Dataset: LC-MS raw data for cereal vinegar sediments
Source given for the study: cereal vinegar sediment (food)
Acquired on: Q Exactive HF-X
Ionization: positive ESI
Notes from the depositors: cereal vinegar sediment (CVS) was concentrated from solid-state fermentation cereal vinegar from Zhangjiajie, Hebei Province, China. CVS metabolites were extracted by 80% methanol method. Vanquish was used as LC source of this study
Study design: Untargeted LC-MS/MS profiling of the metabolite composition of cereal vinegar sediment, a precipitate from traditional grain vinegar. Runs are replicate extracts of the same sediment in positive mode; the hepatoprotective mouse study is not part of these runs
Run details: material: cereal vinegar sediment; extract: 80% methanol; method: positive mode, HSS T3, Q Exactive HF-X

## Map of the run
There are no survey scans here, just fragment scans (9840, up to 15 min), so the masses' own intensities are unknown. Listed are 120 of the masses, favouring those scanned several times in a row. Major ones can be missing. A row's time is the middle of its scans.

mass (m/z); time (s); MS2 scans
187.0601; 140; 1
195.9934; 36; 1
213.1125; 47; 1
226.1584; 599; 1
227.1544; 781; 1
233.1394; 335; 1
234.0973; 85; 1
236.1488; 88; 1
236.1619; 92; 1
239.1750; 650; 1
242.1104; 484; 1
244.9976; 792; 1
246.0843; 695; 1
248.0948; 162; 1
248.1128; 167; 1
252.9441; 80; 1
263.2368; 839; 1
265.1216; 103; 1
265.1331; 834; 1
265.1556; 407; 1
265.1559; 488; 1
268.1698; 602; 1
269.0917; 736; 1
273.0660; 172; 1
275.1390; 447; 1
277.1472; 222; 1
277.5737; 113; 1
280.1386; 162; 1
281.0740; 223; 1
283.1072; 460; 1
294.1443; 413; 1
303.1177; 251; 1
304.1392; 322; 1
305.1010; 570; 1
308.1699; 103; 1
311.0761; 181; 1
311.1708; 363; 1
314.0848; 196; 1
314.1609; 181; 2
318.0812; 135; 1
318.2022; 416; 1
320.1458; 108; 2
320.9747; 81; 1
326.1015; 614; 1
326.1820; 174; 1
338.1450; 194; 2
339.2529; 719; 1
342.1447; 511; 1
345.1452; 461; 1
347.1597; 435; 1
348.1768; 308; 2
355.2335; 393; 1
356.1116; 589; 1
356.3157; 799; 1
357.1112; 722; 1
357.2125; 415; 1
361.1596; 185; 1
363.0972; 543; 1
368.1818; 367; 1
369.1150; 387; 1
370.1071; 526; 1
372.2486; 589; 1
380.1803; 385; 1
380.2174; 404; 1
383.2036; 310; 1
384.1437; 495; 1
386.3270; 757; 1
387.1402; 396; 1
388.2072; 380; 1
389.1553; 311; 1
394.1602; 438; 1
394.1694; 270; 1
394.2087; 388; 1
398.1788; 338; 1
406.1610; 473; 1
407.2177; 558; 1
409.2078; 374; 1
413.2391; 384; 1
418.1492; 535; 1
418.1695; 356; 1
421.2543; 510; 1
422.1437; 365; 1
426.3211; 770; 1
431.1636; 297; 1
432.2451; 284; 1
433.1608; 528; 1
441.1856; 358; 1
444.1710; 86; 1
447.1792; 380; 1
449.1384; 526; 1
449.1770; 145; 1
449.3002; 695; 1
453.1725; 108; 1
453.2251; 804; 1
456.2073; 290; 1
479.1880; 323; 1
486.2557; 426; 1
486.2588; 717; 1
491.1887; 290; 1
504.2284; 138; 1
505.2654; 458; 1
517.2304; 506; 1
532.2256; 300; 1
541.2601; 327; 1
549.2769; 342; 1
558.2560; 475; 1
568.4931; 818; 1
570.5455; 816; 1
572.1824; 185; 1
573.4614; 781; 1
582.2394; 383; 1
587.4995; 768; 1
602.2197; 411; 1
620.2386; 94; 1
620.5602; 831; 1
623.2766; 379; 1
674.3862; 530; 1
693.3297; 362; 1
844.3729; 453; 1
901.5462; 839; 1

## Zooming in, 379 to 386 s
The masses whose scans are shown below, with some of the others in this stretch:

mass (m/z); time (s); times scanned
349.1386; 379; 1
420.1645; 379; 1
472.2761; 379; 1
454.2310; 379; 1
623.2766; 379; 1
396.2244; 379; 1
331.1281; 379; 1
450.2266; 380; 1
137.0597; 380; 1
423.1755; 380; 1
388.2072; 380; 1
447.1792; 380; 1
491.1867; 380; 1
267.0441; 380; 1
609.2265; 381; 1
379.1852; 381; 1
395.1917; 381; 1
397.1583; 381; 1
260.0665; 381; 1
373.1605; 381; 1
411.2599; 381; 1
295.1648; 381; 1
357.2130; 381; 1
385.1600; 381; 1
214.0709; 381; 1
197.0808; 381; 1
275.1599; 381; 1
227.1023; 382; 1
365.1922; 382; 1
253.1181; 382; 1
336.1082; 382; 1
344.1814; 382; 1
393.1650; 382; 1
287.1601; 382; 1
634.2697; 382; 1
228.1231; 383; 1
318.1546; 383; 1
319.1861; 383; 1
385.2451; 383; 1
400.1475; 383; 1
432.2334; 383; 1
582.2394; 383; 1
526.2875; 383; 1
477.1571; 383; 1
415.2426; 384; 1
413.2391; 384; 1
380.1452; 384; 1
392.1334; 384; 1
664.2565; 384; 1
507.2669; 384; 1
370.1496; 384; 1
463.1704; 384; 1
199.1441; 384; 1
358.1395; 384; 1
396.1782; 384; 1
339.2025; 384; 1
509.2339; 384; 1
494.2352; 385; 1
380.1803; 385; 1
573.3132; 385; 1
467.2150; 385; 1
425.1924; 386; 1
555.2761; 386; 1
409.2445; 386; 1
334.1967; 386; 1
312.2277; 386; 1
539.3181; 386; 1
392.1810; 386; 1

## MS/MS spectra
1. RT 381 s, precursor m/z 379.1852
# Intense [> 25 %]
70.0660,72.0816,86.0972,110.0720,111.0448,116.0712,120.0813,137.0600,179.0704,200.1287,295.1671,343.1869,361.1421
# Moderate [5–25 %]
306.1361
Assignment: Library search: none. No confident formula. Low-mass fragments fit 120.0813 C8H10N+, 116.0712 C5H10NO2+, 111.0448 C6H7O2+, 110.0720 C5H8N3+, 86.0972 C5H12N+, 72.0816 C4H10N+, 70.0660 C4H8N+.

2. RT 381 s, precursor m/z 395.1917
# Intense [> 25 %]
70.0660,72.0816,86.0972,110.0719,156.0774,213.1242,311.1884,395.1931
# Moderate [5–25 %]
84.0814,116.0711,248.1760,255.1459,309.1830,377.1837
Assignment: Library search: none. Formula candidates: C18H27N4O6+, score 0.23. Mass differences fit H2O to 377.1837. Low-mass fragments fit 156.0774 C6H10N3O2+, 116.0711 C5H10NO2+, 110.0719 C5H8N3+, 86.0972 C5H12N+, 84.0814 C5H10N+, 72.0816 C4H10N+, 70.0660 C4H8N+.

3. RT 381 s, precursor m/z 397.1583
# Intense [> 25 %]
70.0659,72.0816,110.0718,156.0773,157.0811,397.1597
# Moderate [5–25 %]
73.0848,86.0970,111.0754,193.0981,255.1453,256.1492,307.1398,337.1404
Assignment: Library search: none. No confident formula. Low-mass fragments fit 156.0773 C6H10N3O2+, 110.0718 C5H8N3+, 86.0970 C5H12N+, 72.0816 C4H10N+, 70.0659 C4H8N+.

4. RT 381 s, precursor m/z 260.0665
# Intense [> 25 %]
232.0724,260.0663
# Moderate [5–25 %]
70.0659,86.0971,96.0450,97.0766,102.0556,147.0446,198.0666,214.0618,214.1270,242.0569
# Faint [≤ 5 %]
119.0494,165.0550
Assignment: Ion C12H10N3O4+, likely [M+H]+ of C12H9N3O4; structure open. Confidence 0.81.
Annotated peaks:
96.0450 C5H6NO+ loss of C7H4N2O3
119.0494 C8H7O+ loss of C4H3N3O3
147.0446 C9H7O2+ loss of C3H3N3O2
165.0550 C9H9O3+ loss of C3HN3O
198.0666 C11H8N3O+ loss of CH2O3
214.0618 C11H8N3O2+ loss of CH2O2
232.0724 C11H10N3O3+ loss of CO
242.0569 C12H8N3O3+ loss of H2O
260.0663 C12H10N3O4+ precursor

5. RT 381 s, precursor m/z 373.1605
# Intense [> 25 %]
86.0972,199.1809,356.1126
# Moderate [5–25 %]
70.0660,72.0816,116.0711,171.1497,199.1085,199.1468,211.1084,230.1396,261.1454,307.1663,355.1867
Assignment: Ion C16H25N2O8+; neutral C16H24N2O8, RDBE 6; structure open.
Annotated peaks:
70.0660 C4H8N+
72.0816 C4H10N+
86.0972 C5H12N+
116.0711 C5H10NO2+
171.1497 C9H19N2O+
199.1085 C9H15N2O3+ loss of C7H10O5
211.1084 C10H15N2O3+ loss of C6H10O5
230.1396 C11H20NO4+ loss of C5H5NO4
261.1454 C11H21N2O5+ loss of C5H4O3

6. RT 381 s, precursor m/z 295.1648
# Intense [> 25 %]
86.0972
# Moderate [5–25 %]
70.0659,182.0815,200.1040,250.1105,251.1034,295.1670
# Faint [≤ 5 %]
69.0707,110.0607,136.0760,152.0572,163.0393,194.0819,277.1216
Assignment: The ion is C15H23N2O4+. Confidence 1.00. Likely class: Carboxylic acids and derivatives.
Annotated peaks:
69.0707 C5H9+
70.0659 C4H8N+
86.0972 C5H12N+
110.0607 C6H8NO+ loss of C9H15NO3
163.0393 C9H7O3+ loss of C6H16N2O
182.0815 C9H12NO3+ loss of C6H11NO
251.1034 C12H15N2O4+ loss of C3H8
295.1670 C15H23N2O4+ precursor

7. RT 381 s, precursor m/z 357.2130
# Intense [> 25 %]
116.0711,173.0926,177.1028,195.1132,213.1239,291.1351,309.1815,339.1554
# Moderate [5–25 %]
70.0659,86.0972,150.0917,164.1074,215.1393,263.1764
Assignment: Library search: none. No confident formula. Low-mass fragments fit 173.0926 C7H13N2O3+, 164.1074 C10H14NO+, 150.0917 C9H12NO+, 116.0711 C5H10NO2+, 86.0972 C5H12N+, 70.0659 C4H8N+.

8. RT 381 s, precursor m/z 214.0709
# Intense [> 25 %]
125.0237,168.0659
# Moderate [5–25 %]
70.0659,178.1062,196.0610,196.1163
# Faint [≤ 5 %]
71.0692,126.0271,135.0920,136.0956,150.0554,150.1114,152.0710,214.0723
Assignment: Ion C9H12NO5+, likely [M+H]+ of C9H11NO5; structure open. Confidence 0.99. Likely class: Carboxylic acids and derivatives.
Annotated peaks:
70.0659 C4H8N+ loss of C5H4O5
125.0237 C6H5O3+ loss of C3H7NO2
168.0659 C8H10NO3+ loss of CH2O2
196.0610 C9H10NO4+ loss of H2O
214.0723 C9H12NO5+ precursor
Structure candidates for C9H11NO5 [M+H]+, most likely first:
CC(NC(=O)c1ccc(CO)o1)C(=O)O (in silico): 11%
not listed: 89%

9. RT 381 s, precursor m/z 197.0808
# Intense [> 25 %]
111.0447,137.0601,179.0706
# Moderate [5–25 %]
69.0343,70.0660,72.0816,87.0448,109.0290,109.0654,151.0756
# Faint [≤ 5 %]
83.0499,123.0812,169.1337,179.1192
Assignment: Ion C10H13O4+, likely [M+H]+ of C10H12O4; structure open. Confidence 0.94.
Annotated peaks:
69.0343 C4H5O+ loss of C6H8O3
87.0448 C4H7O2+ loss of C6H6O2
109.0290 C6H5O2+ loss of C4H8O2
109.0654 C7H9O+ loss of C3H4O3
111.0447 C6H7O2+ loss of C4H6O2
137.0601 C8H9O2+ loss of C2H4O2
151.0756 C9H11O2+ loss of CH2O2
179.0706 C10H11O3+ loss of H2O

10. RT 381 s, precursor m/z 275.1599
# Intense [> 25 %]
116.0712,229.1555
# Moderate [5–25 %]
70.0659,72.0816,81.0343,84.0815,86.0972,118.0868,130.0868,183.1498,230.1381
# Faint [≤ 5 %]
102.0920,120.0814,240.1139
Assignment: Ion C12H23N2O5+, likely [M+H]+ of C12H22N2O5; structure open. Confidence 0.99. Likely class: Carboxylic acids and derivatives.
Annotated peaks:
70.0659 C4H8N+
72.0816 C4H10N+
81.0343 C5H5O+ loss of C7H18N2O4
84.0815 C5H10N+ loss of C7H13NO5
86.0972 C5H12N+ loss of C7H11NO5
102.0920 C5H12NO+ loss of C7H11NO4
116.0712 C5H10NO2+ loss of C7H13NO3
118.0868 C5H12NO2+ loss of C7H11NO3
120.0814 C8H10N+
130.0868 C6H12NO2+ loss of C6H11NO3
183.1498 C10H19N2O+ loss of C2H4O4
229.1555 C11H21N2O3+ loss of CH2O2

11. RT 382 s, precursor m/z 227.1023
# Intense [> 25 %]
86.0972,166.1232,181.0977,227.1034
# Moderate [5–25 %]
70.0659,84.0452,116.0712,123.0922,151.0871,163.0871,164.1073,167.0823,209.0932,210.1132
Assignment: The ion is C10H15N2O4+. Confidence 1.00.
Annotated peaks:
70.0659 C4H8N+ loss of C6H7NO4
84.0452 C4H6NO+ loss of C6H9NO3
86.0972 C5H12N+ loss of C5H3NO4
116.0712 C5H10NO2+ loss of C5H5NO2
123.0922 C7H11N2+ loss of C3H4O4
151.0871 C8H11N2O+ loss of C2H4O3
163.0871 C9H11N2O+ loss of CH2O2 + H2O
167.0823 C8H11N2O2+ loss of C2H4O2
181.0977 C9H13N2O2+ loss of CH2O2
209.0932 C10H13N2O3+ loss of H2O
227.1034 C10H15N2O4+ precursor

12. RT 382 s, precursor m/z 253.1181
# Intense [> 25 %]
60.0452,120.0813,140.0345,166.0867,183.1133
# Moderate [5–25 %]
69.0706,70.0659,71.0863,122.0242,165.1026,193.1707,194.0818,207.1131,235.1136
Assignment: The ion is C12H17N2O4+. Another ion of the same compound would help confirm this. Confidence 0.94.
Annotated peaks:
60.0452 C2H6NO+ loss of C10H11NO3
69.0706 C5H9+ loss of C7H8N2O4
70.0659 C4H8N+ loss of C8H9NO4
71.0863 C5H11+ loss of C7H6N2O4
120.0813 C8H10N+ loss of C4H7NO4
122.0242 C6H4NO2+ loss of C6H13NO2
140.0345 C6H6NO3+ loss of C6H11NO
165.1026 C9H13N2O+ loss of C3H4O3
166.0867 C9H12NO2+ loss of C3H5NO2
183.1133 C9H15N2O2+ loss of C3H2O2
194.0818 C10H12NO3+ loss of C2H5NO
207.1131 C11H15N2O2+ loss of CH2O2

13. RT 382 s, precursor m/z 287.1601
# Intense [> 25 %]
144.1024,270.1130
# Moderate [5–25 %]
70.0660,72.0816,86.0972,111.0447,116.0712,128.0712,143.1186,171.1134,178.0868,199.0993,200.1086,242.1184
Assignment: Ion C13H23N2O5+, likely [M+H]+ of C13H22N2O5; structure open. Confidence 0.91. Likely class: Carboxylic acids and derivatives.
Annotated peaks:
70.0660 C4H8N+
72.0816 C4H10N+
86.0972 C5H12N+
111.0447 C6H7O2+ loss of C7H16N2O3
116.0712 C5H10NO2+ loss of C8H13NO3
128.0712 C6H10NO2+ loss of C7H13NO3
143.1186 C7H15N2O+ loss of C6H8O4
144.1024 C7H14NO2+ loss of C6H9NO3
171.1134 C8H15N2O2+ loss of C5H8O3
178.0868 C10H12NO2+

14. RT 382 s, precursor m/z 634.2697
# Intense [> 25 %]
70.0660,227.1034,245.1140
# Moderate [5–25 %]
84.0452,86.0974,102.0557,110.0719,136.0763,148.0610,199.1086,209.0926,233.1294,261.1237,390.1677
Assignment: Ion C29H40N5O11+, likely [M+H]+ of C29H39N5O11; structure open. Confidence 0.99. Likely class: Polypeptides.
Annotated peaks:
70.0660 C4H8N+
84.0452 C4H6NO+
86.0974 C5H12N+
102.0557 C4H8NO2+
110.0719 C5H8N3+
136.0763 C8H10NO+
148.0610 C5H10NO4+
199.1086 C9H15N2O3+
209.0926 C10H13N2O3+
227.1034 C10H15N2O4+
233.1294 C13H17N2O2+
245.1140 C10H17N2O5+
261.1237 C14H17N2O3+
390.1677 C19H24N3O6+

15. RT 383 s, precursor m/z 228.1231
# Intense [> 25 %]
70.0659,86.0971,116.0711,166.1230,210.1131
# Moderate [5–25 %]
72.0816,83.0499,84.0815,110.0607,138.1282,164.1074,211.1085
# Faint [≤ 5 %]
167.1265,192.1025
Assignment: The ion is C11H18NO4+. Confidence 1.00.
Annotated peaks:
70.0659 C4H8N+ loss of C7H10O4
72.0816 C4H10N+ loss of C7H8O4
83.0499 C5H7O+ loss of C6H11NO3
84.0815 C5H10N+ loss of C6H8O4
86.0971 C5H12N+ loss of C6H6O4
110.0607 C6H8NO+ loss of C5H10O3
116.0711 C5H10NO2+ loss of C6H8O2
138.1282 C9H16N+ loss of C2H2O4
164.1074 C10H14NO+ loss of CH2O2 + H2O
166.1230 C10H16NO+ loss of CH2O3
192.1025 C11H14NO2+ loss of 2 H2O
210.1131 C11H16NO3+ loss of H2O

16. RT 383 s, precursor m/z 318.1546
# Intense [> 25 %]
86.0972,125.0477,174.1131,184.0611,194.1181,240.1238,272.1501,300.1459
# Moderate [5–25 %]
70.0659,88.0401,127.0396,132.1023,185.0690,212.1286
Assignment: The ion is C14H24NO7+. Confidence 1.00.
Annotated peaks:
70.0659 C4H8N+
86.0972 C5H12N+
88.0401 C3H6NO2+
125.0477 C6H7NO2+•
127.0396 C6H7O3+ loss of C8H17NO4
132.1023 C6H14NO2+ loss of C8H10O5
174.1131 C8H16NO3+ loss of C6H8O4
184.0611 C8H10NO4+ loss of C6H14O3
185.0690 C8H11NO4+•
194.1181 C11H16NO2+ loss of C3H8O5
212.1286 C11H18NO3+ loss of C3H6O4
240.1238 C12H18NO4+ loss of C2H6O3
272.1501 C13H22NO5+ loss of CH2O2
300.1459 C14H22NO6+ loss of H2O

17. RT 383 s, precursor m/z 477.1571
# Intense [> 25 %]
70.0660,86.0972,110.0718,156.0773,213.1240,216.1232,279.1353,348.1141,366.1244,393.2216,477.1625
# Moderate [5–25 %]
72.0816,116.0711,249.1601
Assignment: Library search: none. No confident formula. Low-mass fragments fit 156.0773 C6H10N3O2+, 116.0711 C5H10NO2+, 110.0718 C5H8N3+, 86.0972 C5H12N+, 72.0816 C4H10N+, 70.0660 C4H8N+.

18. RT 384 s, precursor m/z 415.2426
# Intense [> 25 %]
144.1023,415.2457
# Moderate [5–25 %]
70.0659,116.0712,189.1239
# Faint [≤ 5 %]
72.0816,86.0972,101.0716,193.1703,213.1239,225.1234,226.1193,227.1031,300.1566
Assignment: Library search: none. No confident formula. Low-mass fragments fit 144.1023 C7H14NO2+, 116.0712 C5H10NO2+, 101.0716 C4H9N2O+, 86.0972 C5H12N+, 72.0816 C4H10N+, 70.0659 C4H8N+.

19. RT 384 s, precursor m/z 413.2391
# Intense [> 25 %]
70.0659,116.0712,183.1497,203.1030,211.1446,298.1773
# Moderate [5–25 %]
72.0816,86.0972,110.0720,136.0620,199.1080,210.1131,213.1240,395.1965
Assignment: Ion C19H33N4O6+, likely [M+H]+ of C19H32N4O6; structure open. Confidence 1.00. Likely class: Polypeptides.
Annotated peaks:
70.0659 C4H8N+
72.0816 C4H10N+
86.0972 C5H12N+
110.0720 C5H8N3+
116.0712 C5H10NO2+
136.0620 C4H10NO4+
183.1497 C10H19N2O+
199.1080 C9H15N2O3+
203.1030 C8H15N2O4+
210.1131 C11H16NO3+
211.1446 C11H19N2O2+
213.1240 C10H17N2O3+
298.1773 C14H24N3O4+ loss of C5H9NO2

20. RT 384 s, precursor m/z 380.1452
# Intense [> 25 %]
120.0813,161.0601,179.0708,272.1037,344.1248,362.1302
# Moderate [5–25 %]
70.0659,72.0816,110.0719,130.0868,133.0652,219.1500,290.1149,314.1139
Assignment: Ion formula probably C17H22N3O7+. Confidence 0.51.
Annotated peaks:
70.0659 C4H8N+
72.0816 C4H10N+
110.0719 C5H8N3+
120.0813 C8H10N+
130.0868 C6H12NO2+
133.0652 C9H9O+
161.0601 C10H9O2+
179.0708 C10H11O3+
219.1500 C13H19N2O+ loss of C4H3NO6
272.1037 C14H14N3O3+ loss of C3H8O4
290.1149 C14H16N3O4+ loss of C3H6O3
344.1248 C17H18N3O5+ loss of 2 H2O

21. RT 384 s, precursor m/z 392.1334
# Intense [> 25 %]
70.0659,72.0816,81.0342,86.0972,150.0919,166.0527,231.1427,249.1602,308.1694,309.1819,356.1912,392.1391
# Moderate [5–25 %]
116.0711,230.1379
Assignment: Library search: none. No confident formula. Low-mass fragments fit 150.0919 C9H12NO+, 116.0711 C5H10NO2+, 86.0972 C5H12N+, 81.0342 C5H5O+, 72.0816 C4H10N+, 70.0659 C4H8N+.

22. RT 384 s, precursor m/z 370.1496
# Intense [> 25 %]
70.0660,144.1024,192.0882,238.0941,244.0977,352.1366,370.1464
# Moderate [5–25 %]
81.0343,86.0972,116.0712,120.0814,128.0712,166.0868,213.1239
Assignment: Ion C17H24NO8+, likely [M+H]+ of C17H23NO8; structure open. This scan alone may not settle the call. Confidence 0.76.
Annotated peaks:
70.0660 C4H8N+
81.0343 C5H5O+
86.0972 C5H12N+
116.0712 C5H10NO2+
120.0814 C8H10N+
128.0712 C6H10NO2+
144.1024 C7H14NO2+
166.0868 C9H12NO2+
192.0882 C7H14NO5+ loss of C10H10O3
238.0941 C8H16NO7+ loss of C9H8O
244.0977 C14H14NO3+

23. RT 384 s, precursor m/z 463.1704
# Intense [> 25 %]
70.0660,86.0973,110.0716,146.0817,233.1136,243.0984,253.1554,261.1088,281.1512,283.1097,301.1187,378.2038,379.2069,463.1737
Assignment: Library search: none. No confident formula. Mass differences fit C6H10O5 to 301.1187, C6H12O6 to 283.1097. Low-mass fragments fit 146.0817 C6H12NO3+, 110.0716 C5H8N3+, 86.0973 C5H12N+, 70.0660 C4H8N+.

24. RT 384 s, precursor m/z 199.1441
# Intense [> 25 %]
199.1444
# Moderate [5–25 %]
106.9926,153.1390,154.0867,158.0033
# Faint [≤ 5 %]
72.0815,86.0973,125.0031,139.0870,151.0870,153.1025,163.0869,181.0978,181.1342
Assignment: Ion C10H19N2O2+, likely [M+H]+ of C10H18N2O2; structure open. Confidence 0.74.
Annotated peaks:
72.0815 C4H10N+ loss of C6H9NO2
86.0973 C5H12N+ loss of C5H7NO2
139.0870 C7H11N2O+ loss of C3H8O
151.0870 C8H11N2O+
153.1025 C8H13N2O+ loss of C2H6O
153.1390 C9H17N2+ loss of CH2O2
154.0867 C8H12NO2+ loss of C2H7N
181.1342 C10H17N2O+ loss of H2O
199.1444 C10H19N2O2+ precursor

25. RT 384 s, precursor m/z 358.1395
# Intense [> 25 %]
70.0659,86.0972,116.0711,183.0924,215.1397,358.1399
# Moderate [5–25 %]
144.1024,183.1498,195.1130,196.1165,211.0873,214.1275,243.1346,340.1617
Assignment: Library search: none. Formula candidates: C18H20N3O5+, score 0.58. If right, neutral C18H19N3O5, [M+H]+. If C18H20N3O5+: fragment formulas: 211.0873 C13H11N2O+, 195.1130 C10H15N2O2+, 183.0924 C12H11N2+, 144.1024 C7H14NO2+, 116.0711 C5H10NO2+, 86.0972 C5H12N+, 70.0659 C4H8N+.

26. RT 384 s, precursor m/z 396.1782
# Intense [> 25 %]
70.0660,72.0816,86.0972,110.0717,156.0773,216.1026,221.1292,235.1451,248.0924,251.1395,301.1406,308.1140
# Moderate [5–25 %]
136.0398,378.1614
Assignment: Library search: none. No confident formula. Low-mass fragments fit 156.0773 C6H10N3O2+, 110.0717 C5H8N3+, 86.0972 C5H12N+, 72.0816 C4H10N+, 70.0660 C4H8N+.

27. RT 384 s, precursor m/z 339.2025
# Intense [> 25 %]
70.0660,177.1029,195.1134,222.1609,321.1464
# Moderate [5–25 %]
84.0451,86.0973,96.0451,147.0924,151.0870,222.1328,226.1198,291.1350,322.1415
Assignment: Ion formula probably C16H27N4O4+. Confidence 0.57.
Annotated peaks:
70.0660 C4H8N+
84.0451 C4H6NO+
86.0973 C5H12N+
96.0451 C5H6NO+
147.0924 C9H11N2+ loss of C7H16N2O4
151.0870 C8H11N2O+ loss of C8H16N2O3
177.1029 C10H13N2O+ loss of C6H14N2O3
195.1134 C10H15N2O2+ loss of C6H12N2O2
222.1609 C12H20N3O+ loss of C4H7NO3
226.1198 C10H16N3O3+ loss of C6H11NO

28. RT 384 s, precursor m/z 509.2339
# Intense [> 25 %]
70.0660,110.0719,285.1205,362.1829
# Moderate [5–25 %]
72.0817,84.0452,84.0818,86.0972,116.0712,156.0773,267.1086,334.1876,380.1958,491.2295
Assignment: Ion C22H33N6O8+, likely [M+H]+ of C22H32N6O8; structure open. Confidence 0.97. Likely class: Polypeptides.
Annotated peaks:
70.0660 C4H8N+
72.0817 C4H10N+
84.0452 C4H6NO+
84.0818 C5H10N+
86.0972 C5H12N+
110.0719 C5H8N3+
116.0712 C5H10NO2+
156.0773 C6H10N3O2+
267.1086 C10H19O8+
285.1205 C11H17N4O5+
334.1876 C15H28NO7+ loss of C7H5N5O

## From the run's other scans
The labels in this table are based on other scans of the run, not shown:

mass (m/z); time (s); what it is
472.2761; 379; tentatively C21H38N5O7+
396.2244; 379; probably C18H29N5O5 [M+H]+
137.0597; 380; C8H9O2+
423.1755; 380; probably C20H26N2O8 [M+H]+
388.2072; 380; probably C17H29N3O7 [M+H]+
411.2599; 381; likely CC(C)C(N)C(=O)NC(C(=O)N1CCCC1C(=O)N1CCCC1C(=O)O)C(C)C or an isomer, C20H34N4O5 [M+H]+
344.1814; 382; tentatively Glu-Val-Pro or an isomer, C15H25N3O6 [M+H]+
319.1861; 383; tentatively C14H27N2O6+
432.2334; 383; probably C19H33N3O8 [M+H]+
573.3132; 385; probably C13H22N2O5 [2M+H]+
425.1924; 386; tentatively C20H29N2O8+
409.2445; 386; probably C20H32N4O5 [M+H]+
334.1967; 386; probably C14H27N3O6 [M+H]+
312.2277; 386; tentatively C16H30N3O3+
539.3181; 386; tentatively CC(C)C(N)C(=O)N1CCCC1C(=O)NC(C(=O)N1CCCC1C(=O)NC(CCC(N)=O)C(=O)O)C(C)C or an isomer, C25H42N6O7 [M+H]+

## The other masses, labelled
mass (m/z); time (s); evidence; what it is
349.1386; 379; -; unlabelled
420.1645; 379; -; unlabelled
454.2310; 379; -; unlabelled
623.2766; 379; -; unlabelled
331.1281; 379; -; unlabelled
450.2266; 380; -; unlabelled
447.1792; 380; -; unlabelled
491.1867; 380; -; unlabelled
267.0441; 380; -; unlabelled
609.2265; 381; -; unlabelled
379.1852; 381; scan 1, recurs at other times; unlabelled (perhaps background, or a peak's tail)
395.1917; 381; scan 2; unlabelled
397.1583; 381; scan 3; unlabelled
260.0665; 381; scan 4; probably C12H9N3O4 [M+H]+
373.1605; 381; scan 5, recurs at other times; C16H25N2O8+ (perhaps background, or a peak's tail)
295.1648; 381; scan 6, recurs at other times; C15H23N2O4+ (perhaps background, or a peak's tail)
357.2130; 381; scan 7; unlabelled
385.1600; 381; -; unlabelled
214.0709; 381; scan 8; probably C9H11NO5 [M+H]+
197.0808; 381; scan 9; probably C10H12O4 [M+H]+
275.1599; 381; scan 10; probably C12H22N2O5 [M+H]+
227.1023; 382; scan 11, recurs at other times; C10H15N2O4+ (perhaps background, or a peak's tail)
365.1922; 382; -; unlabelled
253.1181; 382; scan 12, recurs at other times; probably C12H17N2O4+ (perhaps background, or a peak's tail)
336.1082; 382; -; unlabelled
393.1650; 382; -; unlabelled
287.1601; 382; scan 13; probably C13H22N2O5 [M+H]+
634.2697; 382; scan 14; probably C29H39N5O11 [M+H]+
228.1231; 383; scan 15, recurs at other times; C11H18NO4+ (perhaps background, or a peak's tail)
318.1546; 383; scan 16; C14H24NO7+
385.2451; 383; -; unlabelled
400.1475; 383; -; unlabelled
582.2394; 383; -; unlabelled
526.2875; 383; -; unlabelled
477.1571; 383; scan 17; unlabelled
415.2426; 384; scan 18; unlabelled
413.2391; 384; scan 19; probably C19H32N4O6 [M+H]+
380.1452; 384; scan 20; tentatively C17H22N3O7+
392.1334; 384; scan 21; unlabelled
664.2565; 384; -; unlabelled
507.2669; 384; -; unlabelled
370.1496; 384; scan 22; probably C17H23NO8 [M+H]+
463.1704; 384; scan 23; unlabelled
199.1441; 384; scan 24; probably C10H18N2O2 [M+H]+
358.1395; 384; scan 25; unlabelled
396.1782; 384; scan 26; unlabelled
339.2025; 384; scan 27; tentatively C16H27N4O4+
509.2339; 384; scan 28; probably C22H32N6O8 [M+H]+
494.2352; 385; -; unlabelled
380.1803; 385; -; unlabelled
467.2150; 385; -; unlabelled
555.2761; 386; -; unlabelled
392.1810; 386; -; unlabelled